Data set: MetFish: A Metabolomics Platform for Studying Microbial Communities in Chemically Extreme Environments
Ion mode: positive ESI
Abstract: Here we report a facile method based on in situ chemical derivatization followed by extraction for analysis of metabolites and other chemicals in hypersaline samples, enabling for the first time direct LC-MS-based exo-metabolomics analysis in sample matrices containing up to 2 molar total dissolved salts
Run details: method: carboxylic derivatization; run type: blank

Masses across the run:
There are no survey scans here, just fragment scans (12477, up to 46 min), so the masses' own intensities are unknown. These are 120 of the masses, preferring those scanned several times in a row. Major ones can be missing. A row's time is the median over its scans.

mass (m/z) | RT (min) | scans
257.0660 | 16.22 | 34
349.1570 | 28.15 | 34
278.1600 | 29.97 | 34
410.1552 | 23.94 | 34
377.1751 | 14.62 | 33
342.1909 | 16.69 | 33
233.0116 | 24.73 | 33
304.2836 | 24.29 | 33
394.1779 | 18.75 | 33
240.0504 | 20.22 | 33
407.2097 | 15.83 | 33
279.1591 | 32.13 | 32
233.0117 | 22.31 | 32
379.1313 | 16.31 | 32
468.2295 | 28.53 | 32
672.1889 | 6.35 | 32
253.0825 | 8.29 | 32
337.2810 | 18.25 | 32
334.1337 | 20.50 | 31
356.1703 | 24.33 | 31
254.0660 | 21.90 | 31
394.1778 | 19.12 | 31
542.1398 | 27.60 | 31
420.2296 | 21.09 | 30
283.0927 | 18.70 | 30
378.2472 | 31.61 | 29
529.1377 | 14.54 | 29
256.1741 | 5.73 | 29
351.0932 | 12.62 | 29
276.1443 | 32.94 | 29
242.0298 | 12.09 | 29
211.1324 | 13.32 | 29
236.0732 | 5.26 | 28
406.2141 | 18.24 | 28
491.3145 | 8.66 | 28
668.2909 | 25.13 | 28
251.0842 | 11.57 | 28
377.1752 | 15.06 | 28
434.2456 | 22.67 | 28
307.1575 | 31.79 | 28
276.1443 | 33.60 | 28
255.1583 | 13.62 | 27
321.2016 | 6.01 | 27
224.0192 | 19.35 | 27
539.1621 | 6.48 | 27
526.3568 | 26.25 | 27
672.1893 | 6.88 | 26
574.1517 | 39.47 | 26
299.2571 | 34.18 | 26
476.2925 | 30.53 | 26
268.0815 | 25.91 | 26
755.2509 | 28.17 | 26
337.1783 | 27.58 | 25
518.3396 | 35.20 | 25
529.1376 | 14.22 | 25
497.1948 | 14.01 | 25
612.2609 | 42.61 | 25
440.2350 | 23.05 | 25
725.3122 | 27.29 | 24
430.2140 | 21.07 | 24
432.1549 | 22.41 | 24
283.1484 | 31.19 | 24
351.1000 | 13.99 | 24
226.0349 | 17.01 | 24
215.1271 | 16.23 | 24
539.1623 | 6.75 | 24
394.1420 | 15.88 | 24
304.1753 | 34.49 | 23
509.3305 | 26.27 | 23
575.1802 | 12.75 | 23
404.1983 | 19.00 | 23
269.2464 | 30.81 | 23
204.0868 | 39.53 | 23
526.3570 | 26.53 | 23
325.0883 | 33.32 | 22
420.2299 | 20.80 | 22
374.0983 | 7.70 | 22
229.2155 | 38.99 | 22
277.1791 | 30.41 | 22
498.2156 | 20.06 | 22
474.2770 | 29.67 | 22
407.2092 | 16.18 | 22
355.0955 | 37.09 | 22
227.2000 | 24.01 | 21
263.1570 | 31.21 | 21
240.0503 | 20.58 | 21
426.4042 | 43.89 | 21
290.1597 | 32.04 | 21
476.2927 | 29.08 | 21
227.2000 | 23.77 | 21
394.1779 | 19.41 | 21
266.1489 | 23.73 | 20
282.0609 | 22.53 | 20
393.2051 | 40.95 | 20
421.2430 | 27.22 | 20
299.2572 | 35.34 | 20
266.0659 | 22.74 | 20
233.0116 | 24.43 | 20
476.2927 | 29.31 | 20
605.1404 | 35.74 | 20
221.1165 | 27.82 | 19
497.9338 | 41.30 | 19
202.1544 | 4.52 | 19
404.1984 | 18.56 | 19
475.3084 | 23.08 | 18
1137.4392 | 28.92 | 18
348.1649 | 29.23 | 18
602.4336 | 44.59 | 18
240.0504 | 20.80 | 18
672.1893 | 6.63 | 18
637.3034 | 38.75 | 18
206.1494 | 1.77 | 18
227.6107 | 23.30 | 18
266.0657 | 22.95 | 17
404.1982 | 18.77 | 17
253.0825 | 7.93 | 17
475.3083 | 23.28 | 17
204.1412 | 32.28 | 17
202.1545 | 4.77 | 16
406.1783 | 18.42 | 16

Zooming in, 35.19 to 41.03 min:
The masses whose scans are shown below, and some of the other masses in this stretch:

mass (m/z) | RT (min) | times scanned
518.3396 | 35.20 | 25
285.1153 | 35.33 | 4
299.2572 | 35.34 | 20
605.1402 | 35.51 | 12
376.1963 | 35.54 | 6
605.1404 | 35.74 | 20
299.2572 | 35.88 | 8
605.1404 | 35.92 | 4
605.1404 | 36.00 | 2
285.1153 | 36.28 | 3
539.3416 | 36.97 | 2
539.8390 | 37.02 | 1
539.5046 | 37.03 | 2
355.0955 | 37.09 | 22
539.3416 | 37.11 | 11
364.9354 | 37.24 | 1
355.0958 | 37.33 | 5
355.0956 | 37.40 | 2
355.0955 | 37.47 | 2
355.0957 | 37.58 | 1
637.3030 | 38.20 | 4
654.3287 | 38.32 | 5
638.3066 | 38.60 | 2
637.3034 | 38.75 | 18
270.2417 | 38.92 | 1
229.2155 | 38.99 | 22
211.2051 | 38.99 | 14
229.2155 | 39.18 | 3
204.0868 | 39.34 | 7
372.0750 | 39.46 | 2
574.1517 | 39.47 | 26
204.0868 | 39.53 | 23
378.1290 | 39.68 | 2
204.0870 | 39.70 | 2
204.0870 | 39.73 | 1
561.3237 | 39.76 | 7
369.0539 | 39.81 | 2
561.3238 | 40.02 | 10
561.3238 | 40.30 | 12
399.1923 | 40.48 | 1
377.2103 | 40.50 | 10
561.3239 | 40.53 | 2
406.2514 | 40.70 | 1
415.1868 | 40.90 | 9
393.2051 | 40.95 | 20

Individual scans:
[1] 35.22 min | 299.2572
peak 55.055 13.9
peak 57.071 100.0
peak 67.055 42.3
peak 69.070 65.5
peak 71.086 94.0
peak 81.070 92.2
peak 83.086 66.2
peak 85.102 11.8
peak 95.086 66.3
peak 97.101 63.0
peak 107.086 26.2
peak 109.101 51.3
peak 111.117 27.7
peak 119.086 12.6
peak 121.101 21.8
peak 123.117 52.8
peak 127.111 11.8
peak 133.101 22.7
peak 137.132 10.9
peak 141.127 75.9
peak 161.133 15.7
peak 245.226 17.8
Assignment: Ion C18H35O3+, likely [M+H]+ of C18H34O3; structure open. (p = 0.83). Class: Fatty Acyls.
Possible structures for C18H34O3 [M+H]+ (probability): 46% 9-Oxooctadecanoic acid, CCCCCCCCCC(=O)CCCCCCCC(=O)O; 5% 10-Oxooctadecanoic acid, CCCCCCCCC(=O)CCCCCCCCC(=O)O; 4% FA 18:1+1O, CCCCCCCCC1OC1CCCCCCCC(=O)O; 45% none of these
Peaks: m/z 245.226 C18H29+; m/z 161.133 C12H17+; m/z 141.127 C9H17O+; m/z 137.132 C10H17+; m/z 133.101 C10H13+; m/z 127.111 C8H15O+; m/z 123.117 C9H15+; m/z 121.101 C9H13+; m/z 119.086 C9H11+; m/z 111.117 C8H15+; m/z 109.101 C8H13+; m/z 107.086 C8H11+; m/z 97.101 C7H13+; m/z 95.086 C7H11+; m/z 85.102 C6H13+; m/z 83.086 C6H11+; m/z 81.070 C6H9+; m/z 71.086 C5H11+; m/z 69.070 C5H9+; m/z 67.055 C5H7+; m/z 57.071 C4H9+; m/z 55.055 C4H7+

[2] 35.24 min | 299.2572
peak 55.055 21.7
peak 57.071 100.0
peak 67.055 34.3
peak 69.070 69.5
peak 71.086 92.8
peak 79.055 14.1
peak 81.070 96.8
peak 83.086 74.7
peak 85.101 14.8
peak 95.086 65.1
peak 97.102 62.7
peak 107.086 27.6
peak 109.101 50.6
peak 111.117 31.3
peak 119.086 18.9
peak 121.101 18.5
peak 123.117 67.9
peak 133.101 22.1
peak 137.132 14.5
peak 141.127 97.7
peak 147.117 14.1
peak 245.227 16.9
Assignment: Ion C18H35O3+, likely [M+H]+ of C18H34O3; structure open. (p = 0.83). Class: Fatty Acyls.
Possible structures for C18H34O3 [M+H]+ (probability): 46% 9-Oxooctadecanoic acid, CCCCCCCCCC(=O)CCCCCCCC(=O)O; 5% 10-Oxooctadecanoic acid, CCCCCCCCC(=O)CCCCCCCCC(=O)O; 4% FA 18:1+1O, CCCCCCCCC1OC1CCCCCCCC(=O)O; 45% none of these
Peaks: m/z 245.227 C18H29+; m/z 147.117 C11H15+; m/z 141.127 C9H17O+; m/z 137.132 C10H17+; m/z 133.101 C10H13+; m/z 123.117 C9H15+; m/z 121.101 C9H13+; m/z 119.086 C9H11+; m/z 111.117 C8H15+; m/z 109.101 C8H13+; m/z 107.086 C8H11+; m/z 97.102 C7H13+; m/z 95.086 C7H11+; m/z 85.101 C6H13+; m/z 83.086 C6H11+; m/z 81.070 C6H9+; m/z 79.055 C6H7+; m/z 71.086 C5H11+; m/z 69.070 C5H9+; m/z 67.055 C5H7+; m/z 57.071 C4H9+; m/z 55.055 C4H7+

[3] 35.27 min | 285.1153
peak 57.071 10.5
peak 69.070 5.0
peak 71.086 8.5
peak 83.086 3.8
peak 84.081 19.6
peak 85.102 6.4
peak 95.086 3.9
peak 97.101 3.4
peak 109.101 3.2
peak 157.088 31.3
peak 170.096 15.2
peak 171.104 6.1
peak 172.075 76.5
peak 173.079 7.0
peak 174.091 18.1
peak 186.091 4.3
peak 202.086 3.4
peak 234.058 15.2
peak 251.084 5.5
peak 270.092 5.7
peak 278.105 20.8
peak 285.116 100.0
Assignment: Fragments with one fitting formula: 170.096 C12H12N+, 95.086 C7H11+, 85.102 C6H13+, 84.081 C5H10N+, 71.086 C5H11+, 69.070 C5H9+, 57.071 C4H9+. Possible markers: 84.081 (lysine or pipecolate immonium). Tentative formulas, best first: C17H18ClN2+ 0.23.

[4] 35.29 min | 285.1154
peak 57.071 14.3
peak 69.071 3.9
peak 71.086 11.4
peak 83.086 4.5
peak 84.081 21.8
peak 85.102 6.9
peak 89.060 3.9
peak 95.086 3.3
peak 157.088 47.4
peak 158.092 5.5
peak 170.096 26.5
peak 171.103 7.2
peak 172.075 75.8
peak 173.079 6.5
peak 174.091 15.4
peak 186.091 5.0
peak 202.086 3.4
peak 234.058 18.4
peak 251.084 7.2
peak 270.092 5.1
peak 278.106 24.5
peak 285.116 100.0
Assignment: Likely calcium adduct ion: CaC13H24NOCl+. (p = 0.50)

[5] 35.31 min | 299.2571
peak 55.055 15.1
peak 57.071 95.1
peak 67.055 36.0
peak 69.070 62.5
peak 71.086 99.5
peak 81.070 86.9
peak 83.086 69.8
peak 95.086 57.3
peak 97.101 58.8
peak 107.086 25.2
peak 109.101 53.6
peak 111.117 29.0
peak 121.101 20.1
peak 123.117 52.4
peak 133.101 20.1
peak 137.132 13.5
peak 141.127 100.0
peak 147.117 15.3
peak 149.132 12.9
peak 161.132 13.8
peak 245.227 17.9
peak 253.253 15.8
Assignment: Ion C18H35O3+, likely [M+H]+ of C18H34O3; structure open. (p = 0.83). Class: Fatty Acyls.
Possible structures for C18H34O3 [M+H]+ (probability): 46% 9-Oxooctadecanoic acid, CCCCCCCCCC(=O)CCCCCCCC(=O)O; 5% 10-Oxooctadecanoic acid, CCCCCCCCC(=O)CCCCCCCCC(=O)O; 4% FA 18:1+1O, CCCCCCCCC1OC1CCCCCCCC(=O)O; 45% none of these
Peaks: m/z 253.253 C17H33O+; m/z 245.227 C18H29+; m/z 161.132 C12H17+; m/z 149.132 C11H17+; m/z 147.117 C11H15+; m/z 141.127 C9H17O+; m/z 137.132 C10H17+; m/z 133.101 C10H13+; m/z 123.117 C9H15+; m/z 121.101 C9H13+; m/z 111.117 C8H15+; m/z 109.101 C8H13+; m/z 107.086 C8H11+; m/z 97.101 C7H13+; m/z 95.086 C7H11+; m/z 83.086 C6H11+; m/z 81.070 C6H9+; m/z 71.086 C5H11+; m/z 69.070 C5H9+; m/z 67.055 C5H7+; m/z 57.071 C4H9+; m/z 55.055 C4H7+

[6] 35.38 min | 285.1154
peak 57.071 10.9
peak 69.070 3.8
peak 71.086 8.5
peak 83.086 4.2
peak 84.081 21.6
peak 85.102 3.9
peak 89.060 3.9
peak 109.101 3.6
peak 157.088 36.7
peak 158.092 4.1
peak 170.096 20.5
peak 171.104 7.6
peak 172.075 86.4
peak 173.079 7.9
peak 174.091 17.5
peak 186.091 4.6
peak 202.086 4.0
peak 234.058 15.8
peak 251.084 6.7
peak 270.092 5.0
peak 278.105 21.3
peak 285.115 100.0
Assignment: Fragments with one fitting formula: 170.096 C12H12N+, 84.081 C5H10N+, 71.086 C5H11+. Possible markers: 84.081 (lysine or pipecolate immonium). Tentative formulas, best first: C17H18ClN2+ 0.21.

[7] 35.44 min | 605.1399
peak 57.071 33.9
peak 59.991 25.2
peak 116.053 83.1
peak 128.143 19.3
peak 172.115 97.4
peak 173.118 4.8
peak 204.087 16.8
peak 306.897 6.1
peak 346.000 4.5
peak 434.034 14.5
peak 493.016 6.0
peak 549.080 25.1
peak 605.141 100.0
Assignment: Mass differences fit C4H8 to 549.080. Fragments with one fitting formula: 128.143 C8H18N+, 57.071 C4H9+.

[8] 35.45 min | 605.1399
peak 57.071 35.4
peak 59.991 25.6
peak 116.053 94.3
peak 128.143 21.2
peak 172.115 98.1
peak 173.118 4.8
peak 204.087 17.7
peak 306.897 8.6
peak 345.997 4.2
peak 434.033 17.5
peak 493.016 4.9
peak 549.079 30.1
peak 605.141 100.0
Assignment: Mass differences fit C4H8 to 549.079. Fragments with one fitting formula: 128.143 C8H18N+, 57.071 C4H9+.

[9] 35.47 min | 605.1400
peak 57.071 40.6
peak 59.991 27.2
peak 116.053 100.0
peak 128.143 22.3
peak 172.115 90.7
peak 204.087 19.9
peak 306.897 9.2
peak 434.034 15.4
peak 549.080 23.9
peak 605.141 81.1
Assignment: Mass differences fit C4H8 to 549.080. Fragments with one fitting formula: 128.143 C8H18N+, 57.071 C4H9+.

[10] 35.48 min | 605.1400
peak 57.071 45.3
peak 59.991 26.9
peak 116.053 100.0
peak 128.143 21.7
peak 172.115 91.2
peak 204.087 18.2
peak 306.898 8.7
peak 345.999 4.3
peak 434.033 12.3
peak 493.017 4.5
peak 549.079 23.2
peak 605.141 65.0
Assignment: Mass differences fit C4H8 to 549.079. Fragments with one fitting formula: 128.143 C8H18N+, 57.071 C4H9+.

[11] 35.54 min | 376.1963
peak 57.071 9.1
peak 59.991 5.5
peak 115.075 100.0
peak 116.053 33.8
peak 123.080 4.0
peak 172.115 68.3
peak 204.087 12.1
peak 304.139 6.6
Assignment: Fragments with one fitting formula: 115.075 C6H11O2+, 57.071 C4H9+. Tentative formulas, best first: C18H34NO3S2+ 0.22.

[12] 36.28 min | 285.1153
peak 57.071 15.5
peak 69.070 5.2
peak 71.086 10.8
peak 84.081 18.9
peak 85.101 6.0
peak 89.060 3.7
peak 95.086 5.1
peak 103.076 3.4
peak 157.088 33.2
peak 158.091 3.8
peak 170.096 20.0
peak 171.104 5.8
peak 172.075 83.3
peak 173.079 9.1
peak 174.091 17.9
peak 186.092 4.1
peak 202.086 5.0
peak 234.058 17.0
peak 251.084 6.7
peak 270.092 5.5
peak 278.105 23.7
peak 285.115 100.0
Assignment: Fragments with one fitting formula: 170.096 C12H12N+, 95.086 C7H11+, 85.101 C6H13+, 84.081 C5H10N+, 71.086 C5H11+, 69.070 C5H9+, 57.071 C4H9+. Possible markers: 84.081 (lysine or pipecolate immonium). Tentative formulas, best first: C17H18ClN2+ 0.25.

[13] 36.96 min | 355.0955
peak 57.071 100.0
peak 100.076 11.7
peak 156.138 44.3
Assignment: Fragments with one fitting formula: 100.076 C5H10NO+, 57.071 C4H9+. Tentative formulas, best first: C15H19N2O6S+ 0.18; C17H21Cl2N2O2+ 0.08.

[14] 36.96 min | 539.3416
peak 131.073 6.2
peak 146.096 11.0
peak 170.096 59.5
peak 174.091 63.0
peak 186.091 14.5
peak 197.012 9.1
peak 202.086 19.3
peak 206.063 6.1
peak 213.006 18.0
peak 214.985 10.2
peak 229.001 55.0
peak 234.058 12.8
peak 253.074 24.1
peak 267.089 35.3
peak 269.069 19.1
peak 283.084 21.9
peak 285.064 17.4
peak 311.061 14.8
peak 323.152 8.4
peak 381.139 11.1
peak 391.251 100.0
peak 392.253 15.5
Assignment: Fragments with one fitting formula: 170.096 C12H12N+, 146.096 C10H12N+.

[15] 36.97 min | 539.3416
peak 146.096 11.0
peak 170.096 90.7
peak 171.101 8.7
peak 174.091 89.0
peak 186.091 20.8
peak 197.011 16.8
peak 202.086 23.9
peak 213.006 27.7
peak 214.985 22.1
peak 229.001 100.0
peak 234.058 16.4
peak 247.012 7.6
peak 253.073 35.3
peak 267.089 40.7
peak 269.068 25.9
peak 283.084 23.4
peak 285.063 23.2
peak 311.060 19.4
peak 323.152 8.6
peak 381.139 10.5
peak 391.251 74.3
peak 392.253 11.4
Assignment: Fragments with one fitting formula: 170.096 C12H12N+, 146.096 C10H12N+.

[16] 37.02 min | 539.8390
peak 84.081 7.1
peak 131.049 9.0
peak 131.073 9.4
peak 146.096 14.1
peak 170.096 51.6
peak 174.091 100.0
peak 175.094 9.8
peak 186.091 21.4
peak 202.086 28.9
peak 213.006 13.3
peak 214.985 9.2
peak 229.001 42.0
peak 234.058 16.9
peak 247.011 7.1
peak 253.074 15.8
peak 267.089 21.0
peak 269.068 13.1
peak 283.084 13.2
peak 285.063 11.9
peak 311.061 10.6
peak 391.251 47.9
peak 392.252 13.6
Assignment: Fragments with one fitting formula: 170.096 C12H12N+, 146.096 C10H12N+, 84.081 C5H10N+.

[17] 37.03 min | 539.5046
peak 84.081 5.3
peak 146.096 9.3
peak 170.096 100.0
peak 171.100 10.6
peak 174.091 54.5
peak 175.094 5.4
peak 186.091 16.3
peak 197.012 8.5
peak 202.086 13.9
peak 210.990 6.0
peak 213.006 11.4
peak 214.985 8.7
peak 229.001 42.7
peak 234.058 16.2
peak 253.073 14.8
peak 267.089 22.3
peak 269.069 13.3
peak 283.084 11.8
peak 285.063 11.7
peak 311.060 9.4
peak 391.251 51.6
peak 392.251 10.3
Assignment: Fragments with one fitting formula: 170.096 C12H12N+, 146.096 C10H12N+, 84.081 C5H10N+.

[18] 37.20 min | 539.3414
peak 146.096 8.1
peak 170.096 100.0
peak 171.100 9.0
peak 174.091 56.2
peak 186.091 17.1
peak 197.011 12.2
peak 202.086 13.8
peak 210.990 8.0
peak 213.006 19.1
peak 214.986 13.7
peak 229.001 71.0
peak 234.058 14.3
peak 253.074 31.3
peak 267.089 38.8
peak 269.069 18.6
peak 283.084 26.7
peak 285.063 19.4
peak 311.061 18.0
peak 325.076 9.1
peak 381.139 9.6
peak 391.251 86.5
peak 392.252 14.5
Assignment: Fragments with one fitting formula: 170.096 C12H12N+, 146.096 C10H12N+.

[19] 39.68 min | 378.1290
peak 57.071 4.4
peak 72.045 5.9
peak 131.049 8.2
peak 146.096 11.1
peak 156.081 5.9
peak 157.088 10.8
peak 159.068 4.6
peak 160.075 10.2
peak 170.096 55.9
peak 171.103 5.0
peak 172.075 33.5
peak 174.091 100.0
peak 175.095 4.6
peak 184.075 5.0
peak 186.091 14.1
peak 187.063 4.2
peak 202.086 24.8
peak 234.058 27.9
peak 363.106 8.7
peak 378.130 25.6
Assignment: Likely calcium adduct ion: CaC14H25N3O5Na+. (p = 0.57)

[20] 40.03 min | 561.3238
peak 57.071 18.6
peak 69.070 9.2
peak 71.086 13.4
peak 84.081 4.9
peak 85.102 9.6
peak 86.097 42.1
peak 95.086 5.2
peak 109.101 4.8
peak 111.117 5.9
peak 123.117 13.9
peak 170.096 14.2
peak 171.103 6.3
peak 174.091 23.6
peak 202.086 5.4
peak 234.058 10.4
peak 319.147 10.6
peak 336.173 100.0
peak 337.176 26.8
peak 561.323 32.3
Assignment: Fragments with one fitting formula: 170.096 C12H12N+, 123.117 C9H15+, 111.117 C8H15+, 95.086 C7H11+, 86.097 C5H12N+, 85.102 C6H13+, 71.086 C5H11+, 69.070 C5H9+, 57.071 C4H9+.

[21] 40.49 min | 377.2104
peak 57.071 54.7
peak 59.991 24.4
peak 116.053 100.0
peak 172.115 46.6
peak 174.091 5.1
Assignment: Ion formula probably C18H37N2S3+. (p = 0.67).
Peaks: m/z 172.115 C9H18NS+; m/z 116.053 C5H10NS+; m/z 59.991 CH2NS+; m/z 57.071 C4H9+

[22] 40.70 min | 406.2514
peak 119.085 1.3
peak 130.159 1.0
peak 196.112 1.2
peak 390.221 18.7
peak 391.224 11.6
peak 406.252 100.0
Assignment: Tentatively diAMS, CC(C)(c1ccccc1)c1ccc(Nc2ccc(C(C)(C)c3ccccc3)cc2)cc1 (C30H31N, [M+H]+). (p = 0.52).
Possible structures for C30H31N [M+H]+ (probability): 52% diAMS, CC(C)(c1ccccc1)c1ccc(Nc2ccc(C(C)(C)c3ccccc3)cc2)cc1; 9% CN(c1ccc(C(C)(C)C)cc1)c1ccc2c(c1)C(C)(C)c1ccc3ccccc3c1-2; 4% C=C1C(=CC)c2ccc(N(C)c3ccc4c(c3)C(C)(C)c3ccccc3-4)cc2C1(C)C; 35% none of these
Peaks: m/z 406.252 C30H32N+ (precursor); m/z 390.221 C29H28N+; m/z 196.112 C14H14N+; m/z 130.159 C8H20N+; m/z 119.085 C9H11+

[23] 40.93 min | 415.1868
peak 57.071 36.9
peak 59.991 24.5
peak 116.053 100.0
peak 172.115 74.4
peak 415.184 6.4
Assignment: Ion C18H36N2NaOS3+, likely [M+Na]+ of C18H36N2OS3; structure open. This ion alone may not settle the call. (p = 0.83).
Peaks: m/z 415.184 C18H36N2NaOS3+ (precursor); m/z 172.115 C9H18NS+; m/z 116.053 C5H10NS+; m/z 59.991 CH2NS+; m/z 57.071 C4H9+

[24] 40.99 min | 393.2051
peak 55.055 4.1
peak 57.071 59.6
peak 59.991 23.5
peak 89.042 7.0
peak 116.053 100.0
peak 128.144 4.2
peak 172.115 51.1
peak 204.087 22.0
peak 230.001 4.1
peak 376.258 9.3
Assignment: Elutes with scan 23, and the two masses fit one molecule, C18H36N2OS3, as [M+Na]+ there and [M+H]+ here. So this ion is probably C18H37N2OS3+.
Possible structures for C18H36N2OS3 [M+H]+ (probability): 16% CCCCN(CCCC)C(=O)SSC(=S)N(CCCC)CCCC (in silico); 3% CCCCN(CCCC)C(=S)S(=O)C(=S)N(CCCC)CCCC (in silico); 81% none of these
Peaks: m/z 204.087 C9H18NS2+; m/z 172.115 C9H18NS+; m/z 128.144 C8H18N+; m/z 116.053 C5H10NS+; m/z 89.042 C4H9S+; m/z 59.991 CH2NS+; m/z 57.071 C4H9+; m/z 55.055 C4H7+

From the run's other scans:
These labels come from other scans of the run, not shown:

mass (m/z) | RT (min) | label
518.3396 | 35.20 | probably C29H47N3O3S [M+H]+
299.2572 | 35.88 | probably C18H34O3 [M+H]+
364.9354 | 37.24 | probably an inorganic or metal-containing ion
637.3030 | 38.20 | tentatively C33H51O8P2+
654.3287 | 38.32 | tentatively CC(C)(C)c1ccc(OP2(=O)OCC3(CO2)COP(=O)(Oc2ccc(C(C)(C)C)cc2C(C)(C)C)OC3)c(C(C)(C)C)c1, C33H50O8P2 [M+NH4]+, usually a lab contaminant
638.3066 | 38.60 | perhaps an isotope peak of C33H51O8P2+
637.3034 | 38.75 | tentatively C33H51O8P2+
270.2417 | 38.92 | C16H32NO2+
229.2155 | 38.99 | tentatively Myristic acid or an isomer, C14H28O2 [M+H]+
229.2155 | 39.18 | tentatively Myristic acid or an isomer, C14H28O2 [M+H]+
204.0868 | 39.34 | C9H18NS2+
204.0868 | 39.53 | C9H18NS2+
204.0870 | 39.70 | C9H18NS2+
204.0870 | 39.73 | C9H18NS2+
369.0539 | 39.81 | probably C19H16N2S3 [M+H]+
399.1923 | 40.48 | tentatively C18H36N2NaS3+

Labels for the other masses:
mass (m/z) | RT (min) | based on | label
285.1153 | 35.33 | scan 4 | probably a calcium adduct ion
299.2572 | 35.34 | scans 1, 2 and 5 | probably C18H34O3 [M+H]+
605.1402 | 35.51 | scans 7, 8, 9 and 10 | unknown
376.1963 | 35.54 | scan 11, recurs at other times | unknown (perhaps background, or a peak's tail)
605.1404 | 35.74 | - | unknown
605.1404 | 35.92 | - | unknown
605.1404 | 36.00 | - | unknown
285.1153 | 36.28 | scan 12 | unknown
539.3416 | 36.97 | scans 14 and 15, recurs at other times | unknown (perhaps background, or a peak's tail)
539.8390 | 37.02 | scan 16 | unknown
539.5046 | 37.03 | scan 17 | unknown
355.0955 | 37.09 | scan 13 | unknown
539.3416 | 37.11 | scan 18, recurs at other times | unknown (perhaps background, or a peak's tail)
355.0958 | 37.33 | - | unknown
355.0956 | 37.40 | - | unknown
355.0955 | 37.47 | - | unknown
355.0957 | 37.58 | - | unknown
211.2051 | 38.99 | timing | probably [M+H-H2O]+ of the molecule that gives 229.2155 (tentatively Myristic acid or an isomer)
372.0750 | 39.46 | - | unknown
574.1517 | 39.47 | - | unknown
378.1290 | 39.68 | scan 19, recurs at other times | probably a calcium adduct ion (perhaps background, or a peak's tail)
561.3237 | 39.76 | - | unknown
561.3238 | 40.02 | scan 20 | unknown
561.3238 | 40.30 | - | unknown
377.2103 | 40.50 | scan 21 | tentatively C18H37N2S3+
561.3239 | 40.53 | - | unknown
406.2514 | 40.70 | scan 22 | tentatively diAMS, C30H31N [M+H]+, usually a lab contaminant
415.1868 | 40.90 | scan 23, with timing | probably [M+Na]+ of the molecule that gives 393.2051 (C18H36N2OS3)
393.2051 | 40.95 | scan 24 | probably C18H36N2OS3 [M+H]+

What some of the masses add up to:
- At 38.99 min, 2 masses probably come from one molecule, tentatively Myristic acid or an isomer (C14H28O2): 229.2155 [M+H]+ and 211.2051 [M+H-H2O]+.
- At 40.95 min, 2 masses probably come from one molecule, C18H36N2OS3: 393.2051 [M+H]+ and 415.1868 [M+Na]+.